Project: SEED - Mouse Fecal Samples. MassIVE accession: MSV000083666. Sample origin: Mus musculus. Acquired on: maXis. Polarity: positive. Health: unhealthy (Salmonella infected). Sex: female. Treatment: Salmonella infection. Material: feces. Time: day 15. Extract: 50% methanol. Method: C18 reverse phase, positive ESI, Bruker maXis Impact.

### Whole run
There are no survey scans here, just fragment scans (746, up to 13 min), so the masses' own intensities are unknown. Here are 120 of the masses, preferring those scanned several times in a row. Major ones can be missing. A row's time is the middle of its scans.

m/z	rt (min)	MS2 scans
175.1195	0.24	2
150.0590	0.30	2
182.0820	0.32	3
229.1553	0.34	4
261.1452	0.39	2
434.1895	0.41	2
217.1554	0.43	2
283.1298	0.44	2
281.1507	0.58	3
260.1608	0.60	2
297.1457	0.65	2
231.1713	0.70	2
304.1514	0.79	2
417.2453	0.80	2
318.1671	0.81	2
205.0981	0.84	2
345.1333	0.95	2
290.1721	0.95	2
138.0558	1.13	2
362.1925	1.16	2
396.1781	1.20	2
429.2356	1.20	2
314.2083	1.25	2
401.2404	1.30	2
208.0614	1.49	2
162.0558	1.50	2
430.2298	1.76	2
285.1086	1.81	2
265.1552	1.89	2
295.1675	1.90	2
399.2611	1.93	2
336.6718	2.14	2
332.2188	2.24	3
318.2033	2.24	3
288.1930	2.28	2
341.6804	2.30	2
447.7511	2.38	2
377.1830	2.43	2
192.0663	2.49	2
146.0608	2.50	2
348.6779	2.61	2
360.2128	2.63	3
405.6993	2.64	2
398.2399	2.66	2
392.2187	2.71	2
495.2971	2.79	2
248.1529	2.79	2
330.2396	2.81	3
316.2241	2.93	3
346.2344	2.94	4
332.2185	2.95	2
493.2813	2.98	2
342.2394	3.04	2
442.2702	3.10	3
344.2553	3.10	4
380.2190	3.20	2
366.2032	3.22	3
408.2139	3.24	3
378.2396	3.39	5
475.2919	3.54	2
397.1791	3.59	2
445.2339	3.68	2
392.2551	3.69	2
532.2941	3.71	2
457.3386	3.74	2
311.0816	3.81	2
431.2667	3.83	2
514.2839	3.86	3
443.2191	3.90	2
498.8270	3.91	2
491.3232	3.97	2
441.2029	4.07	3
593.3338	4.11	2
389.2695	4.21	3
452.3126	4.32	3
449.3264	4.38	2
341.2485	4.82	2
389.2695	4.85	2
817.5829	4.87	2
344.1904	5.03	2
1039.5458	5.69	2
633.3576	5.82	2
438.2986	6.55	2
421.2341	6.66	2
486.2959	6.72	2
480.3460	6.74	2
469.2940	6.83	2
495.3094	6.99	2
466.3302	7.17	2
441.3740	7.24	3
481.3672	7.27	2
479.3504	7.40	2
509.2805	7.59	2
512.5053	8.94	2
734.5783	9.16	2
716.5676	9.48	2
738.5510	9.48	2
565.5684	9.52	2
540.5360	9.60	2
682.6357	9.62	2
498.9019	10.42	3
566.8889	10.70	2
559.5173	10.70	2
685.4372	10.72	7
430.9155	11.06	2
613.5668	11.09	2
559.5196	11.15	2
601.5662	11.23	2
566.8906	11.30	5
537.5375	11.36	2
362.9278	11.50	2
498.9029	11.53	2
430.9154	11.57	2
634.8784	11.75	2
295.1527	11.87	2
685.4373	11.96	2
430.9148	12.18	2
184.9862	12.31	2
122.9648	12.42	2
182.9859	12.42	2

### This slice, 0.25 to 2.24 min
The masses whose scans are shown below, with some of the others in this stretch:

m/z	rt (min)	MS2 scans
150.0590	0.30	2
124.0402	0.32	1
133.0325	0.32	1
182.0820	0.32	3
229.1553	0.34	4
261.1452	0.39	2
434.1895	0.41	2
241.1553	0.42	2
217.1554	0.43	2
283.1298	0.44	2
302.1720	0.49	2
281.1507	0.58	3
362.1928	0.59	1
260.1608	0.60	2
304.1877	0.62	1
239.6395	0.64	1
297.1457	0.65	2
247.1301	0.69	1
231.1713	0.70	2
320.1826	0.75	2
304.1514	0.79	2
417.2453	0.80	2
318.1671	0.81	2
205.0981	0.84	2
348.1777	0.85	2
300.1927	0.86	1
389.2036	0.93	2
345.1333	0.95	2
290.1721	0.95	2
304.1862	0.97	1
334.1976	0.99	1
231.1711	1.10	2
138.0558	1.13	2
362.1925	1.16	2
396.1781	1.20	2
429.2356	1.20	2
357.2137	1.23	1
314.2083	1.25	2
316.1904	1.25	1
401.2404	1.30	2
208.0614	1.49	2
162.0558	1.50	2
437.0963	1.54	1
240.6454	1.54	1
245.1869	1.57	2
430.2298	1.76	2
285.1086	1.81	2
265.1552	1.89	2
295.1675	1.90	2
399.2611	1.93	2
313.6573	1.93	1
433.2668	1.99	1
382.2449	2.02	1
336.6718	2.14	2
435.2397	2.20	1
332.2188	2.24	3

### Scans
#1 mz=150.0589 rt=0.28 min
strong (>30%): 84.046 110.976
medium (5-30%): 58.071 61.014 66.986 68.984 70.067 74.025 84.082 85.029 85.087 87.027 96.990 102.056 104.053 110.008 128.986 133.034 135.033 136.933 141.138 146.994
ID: Best ion formula, uncertain: C5H12NO2S+. Much of the strong signal is not assigned to this ion.

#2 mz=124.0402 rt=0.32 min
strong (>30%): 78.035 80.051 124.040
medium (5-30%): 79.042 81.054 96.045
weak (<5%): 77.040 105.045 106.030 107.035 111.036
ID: [M+H]+ of C6H5NO2, probably nicotinic acid, O=C(O)c1cccnc1. Class: Pyridines and derivatives.
Ranked candidates for C6H5NO2 [M+H]+:
- nicotinic acid, O=C(O)c1cccnc1, p=89%
- something else, p=11%
Annotated peaks:
- 124.040 = C6H6NO2+ precursor
- 106.030 = C6H4NO+ (loss of H2O)
- 96.045 = C5H6NO+ (loss of CO)
- 80.051 = C5H6N+ (loss of CO2)
- 78.035 = C5H4N+ (loss of CH2O2)

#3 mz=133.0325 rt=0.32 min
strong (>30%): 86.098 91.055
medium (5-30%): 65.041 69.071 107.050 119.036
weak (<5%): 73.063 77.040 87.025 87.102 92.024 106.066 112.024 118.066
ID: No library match. No confident formula. Small ions: 69.071 C5H9+.

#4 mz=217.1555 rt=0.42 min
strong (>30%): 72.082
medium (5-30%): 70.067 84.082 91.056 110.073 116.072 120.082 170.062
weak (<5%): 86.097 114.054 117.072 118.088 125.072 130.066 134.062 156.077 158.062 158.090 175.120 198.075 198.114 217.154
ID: Ion C10H21N2O3+, likely [M+H]+ of C10H20N2O3; structure open. Class: Carboxylic acids and derivatives. A better scan would help confirm this.
Annotated peaks:
- 217.154 = C10H21N2O3+ precursor
- 116.072 = C5H10NO2+
- 84.082 = C5H10N+
- 72.082 = C4H10N+

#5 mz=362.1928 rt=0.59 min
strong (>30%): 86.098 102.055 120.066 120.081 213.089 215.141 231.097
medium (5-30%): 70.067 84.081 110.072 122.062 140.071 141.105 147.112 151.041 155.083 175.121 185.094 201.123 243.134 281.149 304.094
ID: Best ion formula, uncertain: C15H28N3O7+.
Ranked candidates for C15H27N3O7 [M+H]+:
- Ile-Glu-Thr, CCC(C)C(N)C(=O)NC(CCC(=O)O)C(=O)NC(C(=O)O)C(C)O, p=21%
- Leu-Glu-Thr, CC(C)CC(N)C(=O)NC(CCC(=O)O)C(=O)NC(C(=O)O)C(C)O, p=14%
- Thr-Glu-Ile, CCC(C)C(NC(=O)C(CCC(=O)O)NC(=O)C(N)C(C)O)C(=O)O, p=5%
- Glu-Leu-Thr, CC(C)CC(NC(=O)C(N)CCC(=O)O)C(=O)NC(C(=O)O)C(C)O, p=3%
- something else, p=57%
Annotated peaks:
- 243.134 = C11H19N2O4+
- 231.097 = C9H15N2O5+
- 215.141 = C10H19N2O3+
- 213.089 = C9H13N2O4+
- 185.094 = C8H13N2O3+
- 155.083 = C7H11N2O2+
- 151.041 = C8H7O3+
- 140.071 = C7H10NO2+
- 122.062 = C7H8NO+
- 120.081 = C8H10N+
- 120.066 = C4H10NO3+
- 110.072 = C5H8N3+
- 102.055 = C4H8NO2+
- 86.098 = C5H12N+
- 84.081 = C5H10N+

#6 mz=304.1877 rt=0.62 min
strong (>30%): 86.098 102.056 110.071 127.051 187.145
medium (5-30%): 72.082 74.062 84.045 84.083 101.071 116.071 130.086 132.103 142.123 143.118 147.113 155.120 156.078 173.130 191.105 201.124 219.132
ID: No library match. No confident formula. Small ions: 155.120 C8H15N2O+, 147.113 C6H15N2O2+, 132.103 C6H14NO2+, 127.051 C5H7N2O2+, 116.071 C5H10NO2+, 110.071 C5H8N3+, 102.056 C4H8NO2+, 101.071 C4H9N2O+, 84.045 C4H6NO+, 72.082 C4H10N+.

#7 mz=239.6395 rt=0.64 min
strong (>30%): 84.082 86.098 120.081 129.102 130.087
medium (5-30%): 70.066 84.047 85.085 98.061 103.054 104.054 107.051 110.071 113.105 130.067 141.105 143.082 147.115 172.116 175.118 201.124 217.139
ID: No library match. No confident formula.

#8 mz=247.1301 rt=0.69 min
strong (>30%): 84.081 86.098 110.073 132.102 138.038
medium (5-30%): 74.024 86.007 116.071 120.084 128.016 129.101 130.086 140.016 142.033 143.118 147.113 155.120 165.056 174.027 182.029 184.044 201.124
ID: Ion C10H19N2O5+, likely [M+H]+ of C10H18N2O5; structure open. Class: Carboxylic acids and derivatives.
Ranked candidates for C10H18N2O5 [M+H]+:
- beta-Asp-Ile, CCC(C)C(NC(=O)CC(N)C(=O)O)C(=O)O, p=5%
- Asp-Ile, CCC(C)C(NC(=O)C(N)CC(=O)O)C(=O)O, p=5%
- aspartylleucine, CC(C)CC(NC(=O)C(N)CC(=O)O)C(=O)O, p=5%
- beta-Aspartylleucine, CC(C)CC(NC(=O)CC(N)C(=O)O)C(=O)O, p=4%
- something else, p=81%
Annotated peaks:
- 201.124 = C9H17N2O3+ (loss of CH2O2)
- 165.056 = C9H9O3+
- 147.113 = C6H15N2O2+
- 143.118 = C7H15N2O+
- 132.102 = C6H14NO2+
- 130.086 = C6H12NO2+
- 116.071 = C5H10NO2+
- 86.098 = C5H12N+
- 84.081 = C5H10N+
- 74.024 = C2H4NO2+

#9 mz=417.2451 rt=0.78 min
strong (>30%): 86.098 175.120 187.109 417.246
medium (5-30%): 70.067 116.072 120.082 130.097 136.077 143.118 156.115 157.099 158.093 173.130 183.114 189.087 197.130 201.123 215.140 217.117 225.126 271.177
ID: Ion C17H33N6O6+, likely [M+H]+ of C17H32N6O6; structure open. Class: Polypeptides.
Annotated peaks:
- 417.246 = C17H33N6O6+ precursor
- 271.177 = C12H23N4O3+
- 225.126 = C11H17N2O3+
- 215.140 = C10H19N2O3+
- 197.130 = C10H17N2O2+
- 189.087 = C7H13N2O4+
- 187.109 = C8H15N2O3+
- 183.114 = C9H15N2O2+
- 175.120 = C6H15N4O2+
- 173.130 = C8H17N2O2+
- 158.093 = C6H12N3O2+
- 157.099 = C7H13N2O2+
- 156.115 = C7H14N3O+
- 143.118 = C7H15N2O+
- 136.077 = C8H10NO+
- 120.082 = C8H10N+
- 86.098 = C5H12N+

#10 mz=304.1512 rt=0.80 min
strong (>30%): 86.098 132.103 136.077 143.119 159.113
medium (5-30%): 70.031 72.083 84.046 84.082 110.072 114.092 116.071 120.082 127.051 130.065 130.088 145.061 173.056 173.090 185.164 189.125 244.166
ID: Best ion formula, uncertain: C12H22N3O6+.
Ranked candidates for C12H21N3O6 [M+H]+:
- Asp-Gly-Ile, CCC(C)C(NC(=O)CNC(=O)C(N)CC(=O)O)C(=O)O, p=10%
- Gly-Asp-Ile, CCC(C)C(NC(=O)C(CC(=O)O)NC(=O)CN)C(=O)O, p=8%
- Asp-Gly-Leu, CC(C)CC(NC(=O)CNC(=O)C(N)CC(=O)O)C(=O)O, p=8%
- Gly-Asp-Leu, CC(C)CC(NC(=O)C(CC(=O)O)NC(=O)CN)C(=O)O, p=7%
- something else, p=67%
Annotated peaks:
- 189.125 = C8H17N2O3+
- 173.056 = C6H9N2O4+
- 159.113 = C7H15N2O2+
- 145.061 = C5H9N2O3+
- 143.119 = C7H15N2O+
- 136.077 = C8H10NO+
- 132.103 = C6H14NO2+
- 130.088 = C6H12NO2+
- 130.065 = C9H8N+
- 127.051 = C5H7N2O2+
- 120.082 = C8H10N+
- 116.071 = C5H10NO2+
- 114.092 = C6H12NO+
- 110.072 = C5H8N3+
- 86.098 = C5H12N+
- 84.082 = C5H10N+

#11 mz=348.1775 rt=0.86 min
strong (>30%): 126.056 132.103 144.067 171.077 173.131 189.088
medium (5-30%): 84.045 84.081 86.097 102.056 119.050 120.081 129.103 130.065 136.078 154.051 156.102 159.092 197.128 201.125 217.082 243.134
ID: Ion C14H26N3O7+, likely [M+H]+ of C14H25N3O7; structure open.
Ranked candidates for C14H25N3O7 [M+H]+:
- Ser-Glu-Leu, CC(C)CC(NC(=O)C(CCC(=O)O)NC(=O)C(N)CO)C(=O)O, p=12%
- Ser-Glu-Ile, CCC(C)C(NC(=O)C(CCC(=O)O)NC(=O)C(N)CO)C(=O)O, p=10%
- something else, p=78%
Annotated peaks:
- 243.134 = C11H19N2O4+
- 217.082 = C8H13N2O5+
- 201.125 = C9H17N2O3+
- 197.128 = C10H17N2O2+
- 189.088 = C7H13N2O4+
- 171.077 = C7H11N2O3+
- 159.092 = C10H11N2+
- 156.102 = C8H14NO2+
- 154.051 = C7H8NO3+
- 144.067 = C6H10NO3+
- 132.103 = C6H14NO2+
- 129.103 = C6H13N2O+
- 126.056 = C6H8NO2+
- 120.081 = C8H10N+
- 119.050 = C8H7O+
- 102.056 = C4H8NO2+
- 86.097 = C5H12N+
- 84.081 = C5H10N+
- 84.045 = C4H6NO+

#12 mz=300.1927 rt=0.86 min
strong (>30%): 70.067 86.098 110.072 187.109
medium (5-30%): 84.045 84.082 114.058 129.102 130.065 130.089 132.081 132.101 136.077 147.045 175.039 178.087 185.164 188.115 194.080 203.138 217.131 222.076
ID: Ion C14H26N3O4+, likely [M+H]+ of C14H25N3O4; structure open.

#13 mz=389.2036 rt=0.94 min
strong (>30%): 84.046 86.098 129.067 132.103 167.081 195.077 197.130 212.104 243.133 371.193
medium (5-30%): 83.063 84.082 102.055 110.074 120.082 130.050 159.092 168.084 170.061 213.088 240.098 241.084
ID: [M+H]+ of C16H28N4O7; a weak lead is Glu-Gln-Leu, CC(C)CC(NC(=O)C(CCC(N)=O)NC(=O)C(N)CCC(=O)O)C(=O)O or something close to it.
Ranked candidates for C16H28N4O7 [M+H]+:
- Glu-Gln-Leu, CC(C)CC(NC(=O)C(CCC(N)=O)NC(=O)C(N)CCC(=O)O)C(=O)O, p=18%
- Gln-Glu-Ile, CCC(C)C(NC(=O)C(CCC(=O)O)NC(=O)C(N)CCC(N)=O)C(=O)O, p=6%
- Gln-Glu-Leu, CC(C)CC(NC(=O)C(CCC(=O)O)NC(=O)C(N)CCC(N)=O)C(=O)O, p=5%
- Glu-Gln-Ile, CCC(C)C(NC(=O)C(CCC(N)=O)NC(=O)C(N)CCC(=O)O)C(=O)O, p=4%
- something else, p=67%
Annotated peaks:
- 371.193 = C16H27N4O6+ (loss of H2O)
- 241.084 = C10H13N2O5+
- 240.098 = C10H14N3O4+
- 213.088 = C9H13N2O4+
- 212.104 = C9H14N3O3+
- 197.130 = C10H17N2O2+
- 195.077 = C9H11N2O3+
- 170.061 = C11H8NO+
- 167.081 = C8H11N2O2+
- 159.092 = C10H11N2+
- 132.103 = C6H14NO2+
- 130.050 = C5H8NO3+
- 129.067 = C5H9N2O2+
- 120.082 = C8H10N+
- 102.055 = C4H8NO2+
- 84.082 = C5H10N+
- 84.046 = C4H6NO+

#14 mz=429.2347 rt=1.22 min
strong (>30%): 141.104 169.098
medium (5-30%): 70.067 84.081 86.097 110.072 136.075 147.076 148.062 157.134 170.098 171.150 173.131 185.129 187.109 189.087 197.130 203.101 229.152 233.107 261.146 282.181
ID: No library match. No confident formula. Small ions: 170.098 C12H12N+, 147.076 C5H11N2O3+, 141.104 C7H13N2O+, 110.072 C5H8N3+, 86.097 C5H12N+, 84.081 C5H10N+.

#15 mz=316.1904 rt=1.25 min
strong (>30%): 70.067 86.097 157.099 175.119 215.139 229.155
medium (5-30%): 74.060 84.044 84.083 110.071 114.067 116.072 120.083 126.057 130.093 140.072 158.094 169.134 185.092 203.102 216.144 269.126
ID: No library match. No confident formula. Small ions: 110.071 C5H8N3+, 86.097 C5H12N+, 74.060 C3H8NO+.

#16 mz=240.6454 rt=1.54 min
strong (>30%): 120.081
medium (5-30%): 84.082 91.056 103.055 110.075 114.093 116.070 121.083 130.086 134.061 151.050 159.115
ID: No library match. No confident formula.

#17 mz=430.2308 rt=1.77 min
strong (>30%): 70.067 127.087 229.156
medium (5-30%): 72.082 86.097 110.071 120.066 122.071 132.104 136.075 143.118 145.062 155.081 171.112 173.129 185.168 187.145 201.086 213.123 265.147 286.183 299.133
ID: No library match. No confident formula. Small ions: 120.066 C4H10NO3+, 110.071 C5H8N3+, 86.097 C5H12N+.

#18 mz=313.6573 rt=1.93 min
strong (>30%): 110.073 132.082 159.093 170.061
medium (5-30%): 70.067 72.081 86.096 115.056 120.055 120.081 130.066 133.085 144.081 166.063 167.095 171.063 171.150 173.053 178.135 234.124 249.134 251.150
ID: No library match. No confident formula. Small ions: 86.096 C5H12N+, 72.081 C4H10N+.

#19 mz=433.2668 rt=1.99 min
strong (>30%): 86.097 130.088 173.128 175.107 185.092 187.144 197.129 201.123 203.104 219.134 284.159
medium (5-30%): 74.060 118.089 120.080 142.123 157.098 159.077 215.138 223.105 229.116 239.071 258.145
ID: Best ion formula, uncertain: C19H37N4O7+.
Annotated peaks:
- 258.145 = C11H20N3O4+
- 229.116 = C5H17N4O6+
- 223.105 = C6H15N4O5+
- 219.134 = C9H19N2O4+
- 203.104 = C8H15N2O4+
- 201.123 = C9H17N2O3+
- 197.129 = C10H17N2O2+
- 187.144 = C9H19N2O2+
- 173.128 = C8H17N2O2+
- 159.077 = C6H11N2O3+
- 157.098 = C7H13N2O2+
- 142.123 = C8H16NO+
- 86.097 = C5H12N+
- 74.060 = C3H8NO+

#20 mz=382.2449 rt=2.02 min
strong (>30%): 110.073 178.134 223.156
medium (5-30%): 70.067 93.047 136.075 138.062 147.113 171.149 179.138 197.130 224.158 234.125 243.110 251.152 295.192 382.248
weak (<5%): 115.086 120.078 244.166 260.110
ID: Ion C18H32N5O4+, likely [M+H]+ of C18H31N5O4; structure open. Class: Polypeptides.
Ranked candidates for C18H31N5O4 [M+H]+:
- CC(C)CC(NC(=O)C(CC(C)C)NC(=O)C(N)Cc1cnc[nH]1)C(=O)O, p=16%
- CCC(C)C(NC(=O)C(CC(C)C)NC(=O)C(N)Cc1cnc[nH]1)C(=O)O, p=8%
- CCC(C)C(NC(=O)C(NC(=O)C(N)Cc1cnc[nH]1)C(C)CC)C(=O)O, p=8%
- CCC(C)C(NC(=O)C(N)Cc1cnc[nH]1)C(=O)NC(CC(C)C)C(=O)O, p=6%
- something else, p=62%
Annotated peaks:
- 382.248 = C18H32N5O4+ precursor
- 251.152 = C12H19N4O2+
- 244.166 = C11H22N3O3+
- 243.110 = C9H15N4O4+
- 234.125 = C12H16N3O2+
- 223.156 = C11H19N4O+
- 197.130 = C10H17N2O2+
- 178.134 = C10H16N3+
- 171.149 = C9H19N2O+
- 147.113 = C6H15N2O2+
- 120.078 = C3H10N3O2+
- 110.073 = C5H8N3+

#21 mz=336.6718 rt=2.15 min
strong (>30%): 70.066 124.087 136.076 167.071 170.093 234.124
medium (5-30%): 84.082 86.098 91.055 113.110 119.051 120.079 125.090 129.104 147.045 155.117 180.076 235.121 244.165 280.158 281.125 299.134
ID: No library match. No confident formula. Small ions: 91.055 C7H7+, 86.098 C5H12N+, 84.082 C5H10N+, 70.066 C4H8N+.

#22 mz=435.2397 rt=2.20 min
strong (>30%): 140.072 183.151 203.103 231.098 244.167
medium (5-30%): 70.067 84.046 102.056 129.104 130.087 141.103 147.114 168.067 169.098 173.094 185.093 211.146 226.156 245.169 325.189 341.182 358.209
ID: Likely magnesium adduct ion: MgC15H38N3O8Na+.

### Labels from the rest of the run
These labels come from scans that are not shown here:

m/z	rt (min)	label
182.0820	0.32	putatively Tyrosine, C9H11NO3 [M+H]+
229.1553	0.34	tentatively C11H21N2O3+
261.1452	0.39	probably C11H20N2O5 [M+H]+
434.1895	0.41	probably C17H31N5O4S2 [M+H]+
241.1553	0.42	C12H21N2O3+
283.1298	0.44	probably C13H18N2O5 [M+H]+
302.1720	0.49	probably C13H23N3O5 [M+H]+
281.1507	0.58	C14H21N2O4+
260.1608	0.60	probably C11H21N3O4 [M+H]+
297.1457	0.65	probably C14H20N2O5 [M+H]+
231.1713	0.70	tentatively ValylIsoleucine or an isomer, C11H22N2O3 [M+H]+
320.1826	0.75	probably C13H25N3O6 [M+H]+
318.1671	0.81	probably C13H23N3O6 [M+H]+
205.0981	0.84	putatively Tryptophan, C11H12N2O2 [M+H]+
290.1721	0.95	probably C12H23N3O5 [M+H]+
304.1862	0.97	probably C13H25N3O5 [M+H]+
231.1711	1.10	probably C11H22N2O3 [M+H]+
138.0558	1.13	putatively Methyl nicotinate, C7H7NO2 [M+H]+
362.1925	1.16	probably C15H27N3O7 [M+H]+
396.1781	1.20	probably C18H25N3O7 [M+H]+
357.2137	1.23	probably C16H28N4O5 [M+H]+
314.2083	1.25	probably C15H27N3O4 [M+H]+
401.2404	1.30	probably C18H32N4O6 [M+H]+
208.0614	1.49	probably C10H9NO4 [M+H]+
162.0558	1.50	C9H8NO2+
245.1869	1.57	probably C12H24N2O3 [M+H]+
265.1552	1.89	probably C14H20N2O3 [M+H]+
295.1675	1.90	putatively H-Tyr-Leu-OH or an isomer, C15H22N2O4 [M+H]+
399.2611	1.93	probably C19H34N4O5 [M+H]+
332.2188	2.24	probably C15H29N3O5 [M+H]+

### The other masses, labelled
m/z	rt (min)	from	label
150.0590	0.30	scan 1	tentatively C5H12NO2S+ (the spectrum may be mixed)
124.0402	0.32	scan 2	likely nicotinic acid, C6H5NO2 [M+H]+
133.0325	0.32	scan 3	unassigned
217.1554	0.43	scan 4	probably C10H20N2O3 [M+H]+
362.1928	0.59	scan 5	tentatively C15H28N3O7+
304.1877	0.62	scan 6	unassigned
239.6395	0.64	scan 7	unassigned
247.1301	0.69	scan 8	probably C10H18N2O5 [M+H]+
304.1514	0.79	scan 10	tentatively C12H22N3O6+
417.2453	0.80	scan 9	probably C17H32N6O6 [M+H]+
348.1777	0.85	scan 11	probably C14H25N3O7 [M+H]+
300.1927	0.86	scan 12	probably C14H25N3O4 [M+H]+
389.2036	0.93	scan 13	tentatively Glu-Gln-Leu or an isomer, C16H28N4O7 [M+H]+
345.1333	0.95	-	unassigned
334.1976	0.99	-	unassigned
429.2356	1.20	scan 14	unassigned
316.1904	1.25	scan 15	unassigned
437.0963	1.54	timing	probably [2M+Na]+ of the molecule that gives 208.0614 (C10H9NO4)
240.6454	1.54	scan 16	unassigned
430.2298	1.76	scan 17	unassigned
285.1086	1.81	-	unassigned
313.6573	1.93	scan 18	unassigned
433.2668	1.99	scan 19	tentatively C19H37N4O7+
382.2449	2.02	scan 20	probably C18H31N5O4 [M+H]+
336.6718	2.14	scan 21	unassigned
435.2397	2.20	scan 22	probably a magnesium adduct ion

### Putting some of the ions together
- At 1.49 min, 2 masses probably come from one molecule, C10H9NO4: 208.0614 [M+H]+ and 437.0963 [2M+Na]+.